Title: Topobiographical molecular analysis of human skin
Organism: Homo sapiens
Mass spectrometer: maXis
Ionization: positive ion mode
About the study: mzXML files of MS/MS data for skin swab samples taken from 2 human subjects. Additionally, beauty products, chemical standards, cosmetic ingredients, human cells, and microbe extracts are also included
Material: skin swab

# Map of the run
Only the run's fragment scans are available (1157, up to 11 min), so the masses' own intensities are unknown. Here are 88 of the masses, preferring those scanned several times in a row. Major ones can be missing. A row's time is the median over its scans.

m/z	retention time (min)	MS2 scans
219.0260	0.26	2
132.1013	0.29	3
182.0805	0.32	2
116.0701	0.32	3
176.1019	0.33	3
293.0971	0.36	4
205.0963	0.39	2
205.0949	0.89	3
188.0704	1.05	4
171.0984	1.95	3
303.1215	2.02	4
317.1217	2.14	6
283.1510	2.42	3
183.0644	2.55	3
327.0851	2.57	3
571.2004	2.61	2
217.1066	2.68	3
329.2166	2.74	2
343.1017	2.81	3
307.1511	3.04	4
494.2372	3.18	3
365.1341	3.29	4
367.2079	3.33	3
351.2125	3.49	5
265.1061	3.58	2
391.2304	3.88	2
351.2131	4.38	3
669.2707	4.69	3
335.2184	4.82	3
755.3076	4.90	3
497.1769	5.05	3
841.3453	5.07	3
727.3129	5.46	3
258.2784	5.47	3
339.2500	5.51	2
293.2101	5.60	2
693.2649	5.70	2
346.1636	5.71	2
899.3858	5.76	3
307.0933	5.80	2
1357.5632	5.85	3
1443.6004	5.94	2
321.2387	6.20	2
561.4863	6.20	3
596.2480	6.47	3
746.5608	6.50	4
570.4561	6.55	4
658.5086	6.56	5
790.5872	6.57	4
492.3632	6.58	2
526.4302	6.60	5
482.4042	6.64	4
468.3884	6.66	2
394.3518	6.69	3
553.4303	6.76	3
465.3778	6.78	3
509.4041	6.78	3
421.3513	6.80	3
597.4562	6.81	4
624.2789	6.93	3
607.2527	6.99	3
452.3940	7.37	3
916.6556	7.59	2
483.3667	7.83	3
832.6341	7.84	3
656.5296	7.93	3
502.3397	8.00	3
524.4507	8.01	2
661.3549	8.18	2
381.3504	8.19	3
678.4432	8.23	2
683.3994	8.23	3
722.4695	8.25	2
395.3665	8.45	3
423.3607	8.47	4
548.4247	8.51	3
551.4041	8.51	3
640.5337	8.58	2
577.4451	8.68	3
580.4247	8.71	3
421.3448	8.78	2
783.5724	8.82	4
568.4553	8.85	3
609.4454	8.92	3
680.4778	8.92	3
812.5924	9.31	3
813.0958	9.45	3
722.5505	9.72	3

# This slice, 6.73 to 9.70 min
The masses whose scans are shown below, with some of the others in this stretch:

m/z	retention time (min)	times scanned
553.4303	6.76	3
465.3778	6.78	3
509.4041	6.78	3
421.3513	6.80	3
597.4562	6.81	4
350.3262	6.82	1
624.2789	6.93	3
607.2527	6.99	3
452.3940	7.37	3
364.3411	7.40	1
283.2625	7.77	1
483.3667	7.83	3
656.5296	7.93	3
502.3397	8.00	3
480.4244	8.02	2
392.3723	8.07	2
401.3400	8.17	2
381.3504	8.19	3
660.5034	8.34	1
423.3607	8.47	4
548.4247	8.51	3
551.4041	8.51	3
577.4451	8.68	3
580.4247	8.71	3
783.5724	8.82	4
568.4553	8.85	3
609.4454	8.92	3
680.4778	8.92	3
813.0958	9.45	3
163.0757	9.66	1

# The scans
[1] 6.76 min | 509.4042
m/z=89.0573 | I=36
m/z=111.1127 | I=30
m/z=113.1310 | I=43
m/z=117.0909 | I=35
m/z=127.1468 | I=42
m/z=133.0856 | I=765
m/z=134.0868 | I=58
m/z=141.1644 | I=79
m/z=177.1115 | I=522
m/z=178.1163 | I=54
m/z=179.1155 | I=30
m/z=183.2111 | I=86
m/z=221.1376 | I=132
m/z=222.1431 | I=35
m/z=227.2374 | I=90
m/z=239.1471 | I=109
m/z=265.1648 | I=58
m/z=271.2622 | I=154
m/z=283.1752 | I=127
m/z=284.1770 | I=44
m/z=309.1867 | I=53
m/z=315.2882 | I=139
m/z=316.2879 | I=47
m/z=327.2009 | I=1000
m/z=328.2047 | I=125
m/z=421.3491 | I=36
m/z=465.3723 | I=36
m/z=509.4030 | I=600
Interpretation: C27H57O8+; most likely C27H56O8 as [M+H]+. No structure assigned.
Ranked candidates for C27H56O8 [M+H]+:
  CCCCCCCCCCCCCOCCOCCOCCOCCOCCOCCOCCO: 27%
  CC(C)CCCCCCCCCCOCCOCCOCCOCCOCCOCCOCCO: 11%
  other: 62%
Peaks:
  113.1310 C8H17+
  127.1468 C9H19+
  141.1644 C10H21+
  183.2111 C13H27+
  227.2374 C15H31O+
  239.1471 C10H23O6+
  265.1648 C12H25O6+
  271.2622 C17H35O2+
  283.1752 C12H27O7+
  309.1867 C14H29O7+
  315.2882 C19H39O3+ (C8H18O5 lost)
  327.2009 C14H31O8+ (C13H26 lost)
  509.4030 C27H57O8+ (precursor)

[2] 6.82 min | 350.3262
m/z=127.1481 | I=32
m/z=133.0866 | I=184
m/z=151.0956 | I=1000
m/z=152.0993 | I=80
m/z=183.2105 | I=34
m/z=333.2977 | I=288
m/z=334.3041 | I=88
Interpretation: C19H44NO4+; most likely C19H40O4 as [M+NH4]+. No structure assigned.
Ranked candidates for C19H40O4 [M+NH4]+:
  2-[2-(2-tridecoxyethoxy)ethoxy]ethanol, CCCCCCCCCCCCCOCCOCCOCCO: 10%
  2-[2-[2-(11-methyldodecoxy)ethoxy]ethoxy]ethanol, CC(C)CCCCCCCCCCOCCOCCOCCO: 4%
  other: 86%
Peaks:
  151.0956 C6H15O4+ (C13H29N lost)
  333.2977 C19H41O4+ (NH3 lost)

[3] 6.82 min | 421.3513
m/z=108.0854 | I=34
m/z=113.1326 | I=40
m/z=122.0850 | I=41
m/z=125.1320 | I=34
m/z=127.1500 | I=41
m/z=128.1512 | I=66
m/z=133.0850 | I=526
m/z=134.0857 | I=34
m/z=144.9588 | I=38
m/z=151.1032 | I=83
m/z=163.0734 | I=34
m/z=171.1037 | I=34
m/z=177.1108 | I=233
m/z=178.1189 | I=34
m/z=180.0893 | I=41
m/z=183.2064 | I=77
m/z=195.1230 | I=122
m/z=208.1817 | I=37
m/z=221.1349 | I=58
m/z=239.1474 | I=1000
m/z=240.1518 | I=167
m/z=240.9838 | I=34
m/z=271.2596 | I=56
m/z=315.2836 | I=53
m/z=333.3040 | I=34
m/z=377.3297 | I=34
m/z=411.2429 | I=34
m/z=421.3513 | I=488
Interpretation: C23H49O6+; most likely C23H48O6 as [M+H]+. No structure assigned.
Ranked candidates for C23H48O6 [M+H]+:
  2-[2-[2-[2-(2-tridecoxyethoxy)ethoxy]ethoxy]ethoxy]ethanol, CCCCCCCCCCCCCOCCOCCOCCOCCOCCO: 16%
  CC(C)CCCCCCCCCCOCCOCCOCCOCCOCCO: 4%
  other: 80%
Peaks:
  195.1230 C8H19O5+
  221.1349 C10H21O5+
  239.1474 C10H23O6+ (C13H26 lost)
  271.2596 C17H35O2+ (C6H14O4 lost)
  421.3513 C23H49O6+ (precursor)

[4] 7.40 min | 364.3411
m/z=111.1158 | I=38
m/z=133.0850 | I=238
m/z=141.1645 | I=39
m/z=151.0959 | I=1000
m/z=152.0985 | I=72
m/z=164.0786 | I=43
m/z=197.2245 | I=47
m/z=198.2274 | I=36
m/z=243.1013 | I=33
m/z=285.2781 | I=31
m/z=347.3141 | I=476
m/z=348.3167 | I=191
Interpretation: C20H46NO4+; most likely C20H42O4 as [M+NH4]+. No structure assigned.
Ranked candidates for C20H42O4 [M+NH4]+:
  2-[2-(2-tetradecoxyethoxy)ethoxy]ethanol, CCCCCCCCCCCCCCOCCOCCOCCO: 47%
  other: 53%
Peaks:
  151.0959 C6H15O4+
  197.2245 C14H29+
  347.3141 C20H43O4+ (NH3 lost)

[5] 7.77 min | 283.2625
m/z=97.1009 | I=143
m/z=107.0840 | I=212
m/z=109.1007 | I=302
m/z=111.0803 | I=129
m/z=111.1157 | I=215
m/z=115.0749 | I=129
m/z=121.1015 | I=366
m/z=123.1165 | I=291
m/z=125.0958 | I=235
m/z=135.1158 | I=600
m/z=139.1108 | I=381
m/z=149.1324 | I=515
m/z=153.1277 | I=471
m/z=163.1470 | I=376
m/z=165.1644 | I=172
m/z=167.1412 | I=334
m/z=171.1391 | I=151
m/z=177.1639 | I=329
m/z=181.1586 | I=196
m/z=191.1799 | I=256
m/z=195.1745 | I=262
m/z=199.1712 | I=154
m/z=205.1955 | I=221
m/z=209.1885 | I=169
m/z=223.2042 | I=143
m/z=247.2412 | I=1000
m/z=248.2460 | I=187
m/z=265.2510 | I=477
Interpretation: Composition C18H35O2+; not identified further.
Peaks:
  97.1009 C7H13+ (C11H22O2 lost)
  107.0840 C8H11+
  109.1007 C8H13+ (C10H22O2 lost)
  111.0803 C7H11O+ (C11H24O lost)
  111.1157 C8H15+ (C10H20O2 lost)
  115.0749 C6H11O2+ (C12H24 lost)
  121.1015 C9H13+
  123.1165 C9H15+ (C9H20O2 lost)
  125.0958 C8H13O+ (C10H22O lost)
  135.1158 C10H15+
  139.1108 C9H15O+ (C9H20O lost)
  149.1324 C11H17+
  153.1277 C10H17O+ (C8H18O lost)
  165.1644 C12H21+ (C6H14O2 lost)
  167.1412 C11H19O+ (C7H16O lost)
  181.1586 C12H21O+ (C6H14O lost)
  195.1745 C13H23O+ (C5H12O lost)
  205.1955 C15H25+
  209.1885 C14H25O+ (C4H10O lost)
  223.2042 C15H27O+ (C3H8O lost)
  247.2412 C18H31+ (2 H2O lost)
  265.2510 C18H33O+ (H2O lost)

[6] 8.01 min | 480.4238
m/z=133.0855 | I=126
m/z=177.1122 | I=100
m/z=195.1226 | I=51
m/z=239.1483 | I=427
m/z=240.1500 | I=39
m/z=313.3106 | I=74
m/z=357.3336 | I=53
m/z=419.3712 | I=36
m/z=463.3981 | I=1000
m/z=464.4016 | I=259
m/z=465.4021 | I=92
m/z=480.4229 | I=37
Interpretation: C26H58NO6+; most likely C26H54O6 as [M+NH4]+. No structure assigned.
Ranked candidates for C26H54O6 [M+NH4]+:
  2-[2-[2-[2-(2-hexadecoxyethoxy)ethoxy]ethoxy]ethoxy]ethanol, CCCCCCCCCCCCCCCCOCCOCCOCCOCCOCCO: 46%
  other: 54%
Peaks:
  195.1226 C8H19O5+
  239.1483 C10H23O6+
  463.3981 C26H55O6+ (NH3 lost)
  480.4229 C26H58NO6+ (precursor)

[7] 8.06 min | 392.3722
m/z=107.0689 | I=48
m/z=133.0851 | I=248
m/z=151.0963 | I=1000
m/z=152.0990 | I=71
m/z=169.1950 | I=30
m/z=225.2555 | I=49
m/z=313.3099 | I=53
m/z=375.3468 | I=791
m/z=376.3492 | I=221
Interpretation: C22H50NO4+; most likely C22H46O4 as [M+NH4]+. No structure assigned.
Ranked candidates for C22H46O4 [M+NH4]+:
  2-[2-(2-hexadecoxyethoxy)ethoxy]ethanol, CCCCCCCCCCCCCCCCOCCOCCOCCO: 29%
  2-[2-[2-(2-hexyldecoxy)ethoxy]ethoxy]ethanol, CCCCCCCCC(CCCCCC)COCCOCCOCCO: 12%
  other: 59%
Peaks:
  107.0689 C4H11O3+
  151.0963 C6H15O4+
  313.3099 C20H41O2+
  375.3468 C22H47O4+ (NH3 lost)

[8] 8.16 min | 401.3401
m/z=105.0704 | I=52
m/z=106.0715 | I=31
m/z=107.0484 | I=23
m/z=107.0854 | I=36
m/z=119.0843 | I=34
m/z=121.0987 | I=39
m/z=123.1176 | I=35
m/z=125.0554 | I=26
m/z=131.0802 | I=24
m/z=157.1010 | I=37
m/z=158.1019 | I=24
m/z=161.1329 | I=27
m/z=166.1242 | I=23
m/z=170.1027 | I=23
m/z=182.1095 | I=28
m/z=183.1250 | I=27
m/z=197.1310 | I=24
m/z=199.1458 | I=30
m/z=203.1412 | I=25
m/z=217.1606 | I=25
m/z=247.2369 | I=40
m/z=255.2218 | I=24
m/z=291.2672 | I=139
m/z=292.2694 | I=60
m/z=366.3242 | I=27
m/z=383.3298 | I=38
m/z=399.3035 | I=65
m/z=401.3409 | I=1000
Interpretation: Composition C27H45O2+; not identified further.
Ranked candidates for C27H44O2 [M+H]+:
  alfacalcidol, C=C1C(=CC=C2CCCC3(C)C2CCC3C(C)CCCC(C)C)CC(O)CC1O: 47%
  cholesta-5,7-dien-3beta,25-diol, CC(CCCC(C)(C)O)C1CCC2C3=CC=C4CC(O)CCC4(C)C3CCC21C: 5%
  Cholesta-5,7-diene-1,3-diol, CC(C)CCCC(C)C1CCC2C3=CC=C4CC(O)CC(O)C4(C)C3CCC21C: 4%
  other: 44%
Peaks:
  105.0704 C8H9+
  107.0484 C7H7O+
  107.0854 C8H11+
  119.0843 C9H11+
  121.0987 C9H13+
  123.1176 C9H15+
  157.1010 C12H13+
  161.1329 C12H17+
  197.1310 C15H17+
  199.1458 C15H19+
  203.1412 C14H19O+ (C13H26O lost)
  291.2672 C20H35O+ (C7H10O lost)
  383.3298 C27H43O+ (H2O lost)
  401.3409 C27H45O2+ (precursor)

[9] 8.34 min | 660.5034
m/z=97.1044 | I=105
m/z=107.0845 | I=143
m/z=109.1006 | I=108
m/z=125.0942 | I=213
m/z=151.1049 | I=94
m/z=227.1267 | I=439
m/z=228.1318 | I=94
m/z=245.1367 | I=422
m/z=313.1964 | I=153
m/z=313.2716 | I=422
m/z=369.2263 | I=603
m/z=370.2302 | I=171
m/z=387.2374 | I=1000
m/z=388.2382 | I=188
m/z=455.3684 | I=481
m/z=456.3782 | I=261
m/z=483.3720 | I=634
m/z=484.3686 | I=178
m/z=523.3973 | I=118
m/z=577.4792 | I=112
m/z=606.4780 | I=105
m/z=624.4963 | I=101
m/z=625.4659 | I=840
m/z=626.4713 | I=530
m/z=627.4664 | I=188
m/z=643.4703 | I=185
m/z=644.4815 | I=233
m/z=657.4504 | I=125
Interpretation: C36H70NO9+; most likely C36H66O9 as [M+NH4]+. No structure assigned.
Peaks:
  107.0845 C8H11+
  109.1006 C8H13+
  125.0942 C8H13O+
  227.1267 C12H19O4+
  245.1367 C12H21O5+
  313.2716 C19H37O3+
  387.2374 C20H35O7+
  455.3684 C27H51O5+
  625.4659 C36H65O8+ (H2O + NH3 lost)
  643.4703 C36H67O9+ (NH3 lost)

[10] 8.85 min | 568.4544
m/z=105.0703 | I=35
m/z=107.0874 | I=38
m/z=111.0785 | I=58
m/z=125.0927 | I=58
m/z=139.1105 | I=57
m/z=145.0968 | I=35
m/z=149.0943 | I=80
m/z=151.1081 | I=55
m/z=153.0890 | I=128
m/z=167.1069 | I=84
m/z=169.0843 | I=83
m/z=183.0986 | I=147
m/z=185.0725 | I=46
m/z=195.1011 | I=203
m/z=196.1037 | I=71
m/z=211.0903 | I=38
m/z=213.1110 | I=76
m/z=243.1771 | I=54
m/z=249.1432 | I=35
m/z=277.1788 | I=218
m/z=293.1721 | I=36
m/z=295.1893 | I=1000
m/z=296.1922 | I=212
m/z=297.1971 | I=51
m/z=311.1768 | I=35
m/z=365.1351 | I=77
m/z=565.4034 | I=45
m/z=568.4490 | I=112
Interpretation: C33H62NO6+; most likely C33H58O6 as [M+NH4]+. No structure assigned.
Peaks:
  111.0785 C7H11O+
  139.1105 C9H15O+
  149.0943 C10H13O+
  153.0890 C9H13O2+
  167.1069 C10H15O2+
  169.0843 C9H13O3+
  183.0986 C10H15O3+
  195.1011 C11H15O3+
  213.1110 C11H17O4+
  277.1788 C17H25O3+
  295.1893 C17H27O4+
  568.4490 C33H62NO6+ (precursor)

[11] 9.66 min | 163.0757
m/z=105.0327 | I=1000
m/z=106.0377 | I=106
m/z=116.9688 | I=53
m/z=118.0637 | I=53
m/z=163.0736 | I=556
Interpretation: Composition C10H11O2+; not identified further. Possibly formed in the source.
Peaks:
  105.0327 C7H5O+ (C3H6O lost)
  163.0736 C10H11O2+ (precursor)

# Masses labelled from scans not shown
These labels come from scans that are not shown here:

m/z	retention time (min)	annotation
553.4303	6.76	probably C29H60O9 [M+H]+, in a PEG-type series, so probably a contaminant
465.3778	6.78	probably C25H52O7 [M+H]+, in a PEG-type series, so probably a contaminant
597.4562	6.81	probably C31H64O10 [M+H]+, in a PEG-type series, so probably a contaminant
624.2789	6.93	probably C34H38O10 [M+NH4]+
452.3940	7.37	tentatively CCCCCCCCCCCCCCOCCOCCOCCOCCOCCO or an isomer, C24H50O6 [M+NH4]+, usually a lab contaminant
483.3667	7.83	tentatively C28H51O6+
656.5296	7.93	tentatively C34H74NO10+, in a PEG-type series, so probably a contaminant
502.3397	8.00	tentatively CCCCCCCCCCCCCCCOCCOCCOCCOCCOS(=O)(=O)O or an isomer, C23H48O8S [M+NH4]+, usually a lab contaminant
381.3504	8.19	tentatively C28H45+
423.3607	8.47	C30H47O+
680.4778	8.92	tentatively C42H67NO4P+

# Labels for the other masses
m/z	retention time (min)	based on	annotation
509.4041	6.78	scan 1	probably C27H56O8 [M+H]+, in a PEG-type series, so probably a contaminant
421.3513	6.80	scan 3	probably C23H48O6 [M+H]+, in a PEG-type series, so probably a contaminant
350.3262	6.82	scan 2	probably C19H40O4 [M+NH4]+, in a PEG-type series, so probably a contaminant
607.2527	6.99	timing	probably [M+H]+ of the molecule that gives 624.2789 (C34H38O10)
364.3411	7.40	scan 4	probably C20H42O4 [M+NH4]+, in a PEG-type series, so probably a contaminant
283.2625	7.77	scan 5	C18H35O2+
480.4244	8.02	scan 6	probably C26H54O6 [M+NH4]+, in a PEG-type series, so probably a contaminant
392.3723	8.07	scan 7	probably C22H46O4 [M+NH4]+, in a PEG-type series, so probably a contaminant
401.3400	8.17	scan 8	C27H45O2+
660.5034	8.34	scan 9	probably C36H66O9 [M+NH4]+
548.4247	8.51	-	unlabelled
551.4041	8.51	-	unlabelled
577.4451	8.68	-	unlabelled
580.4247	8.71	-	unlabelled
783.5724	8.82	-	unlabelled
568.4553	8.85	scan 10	probably C33H58O6 [M+NH4]+
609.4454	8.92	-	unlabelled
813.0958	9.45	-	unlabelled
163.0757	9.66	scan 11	C10H11O2+

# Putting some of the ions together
- At 6.93 min, 2 masses probably come from one molecule, C34H38O10: 624.2789 [M+NH4]+ and 607.2527 [M+H]+.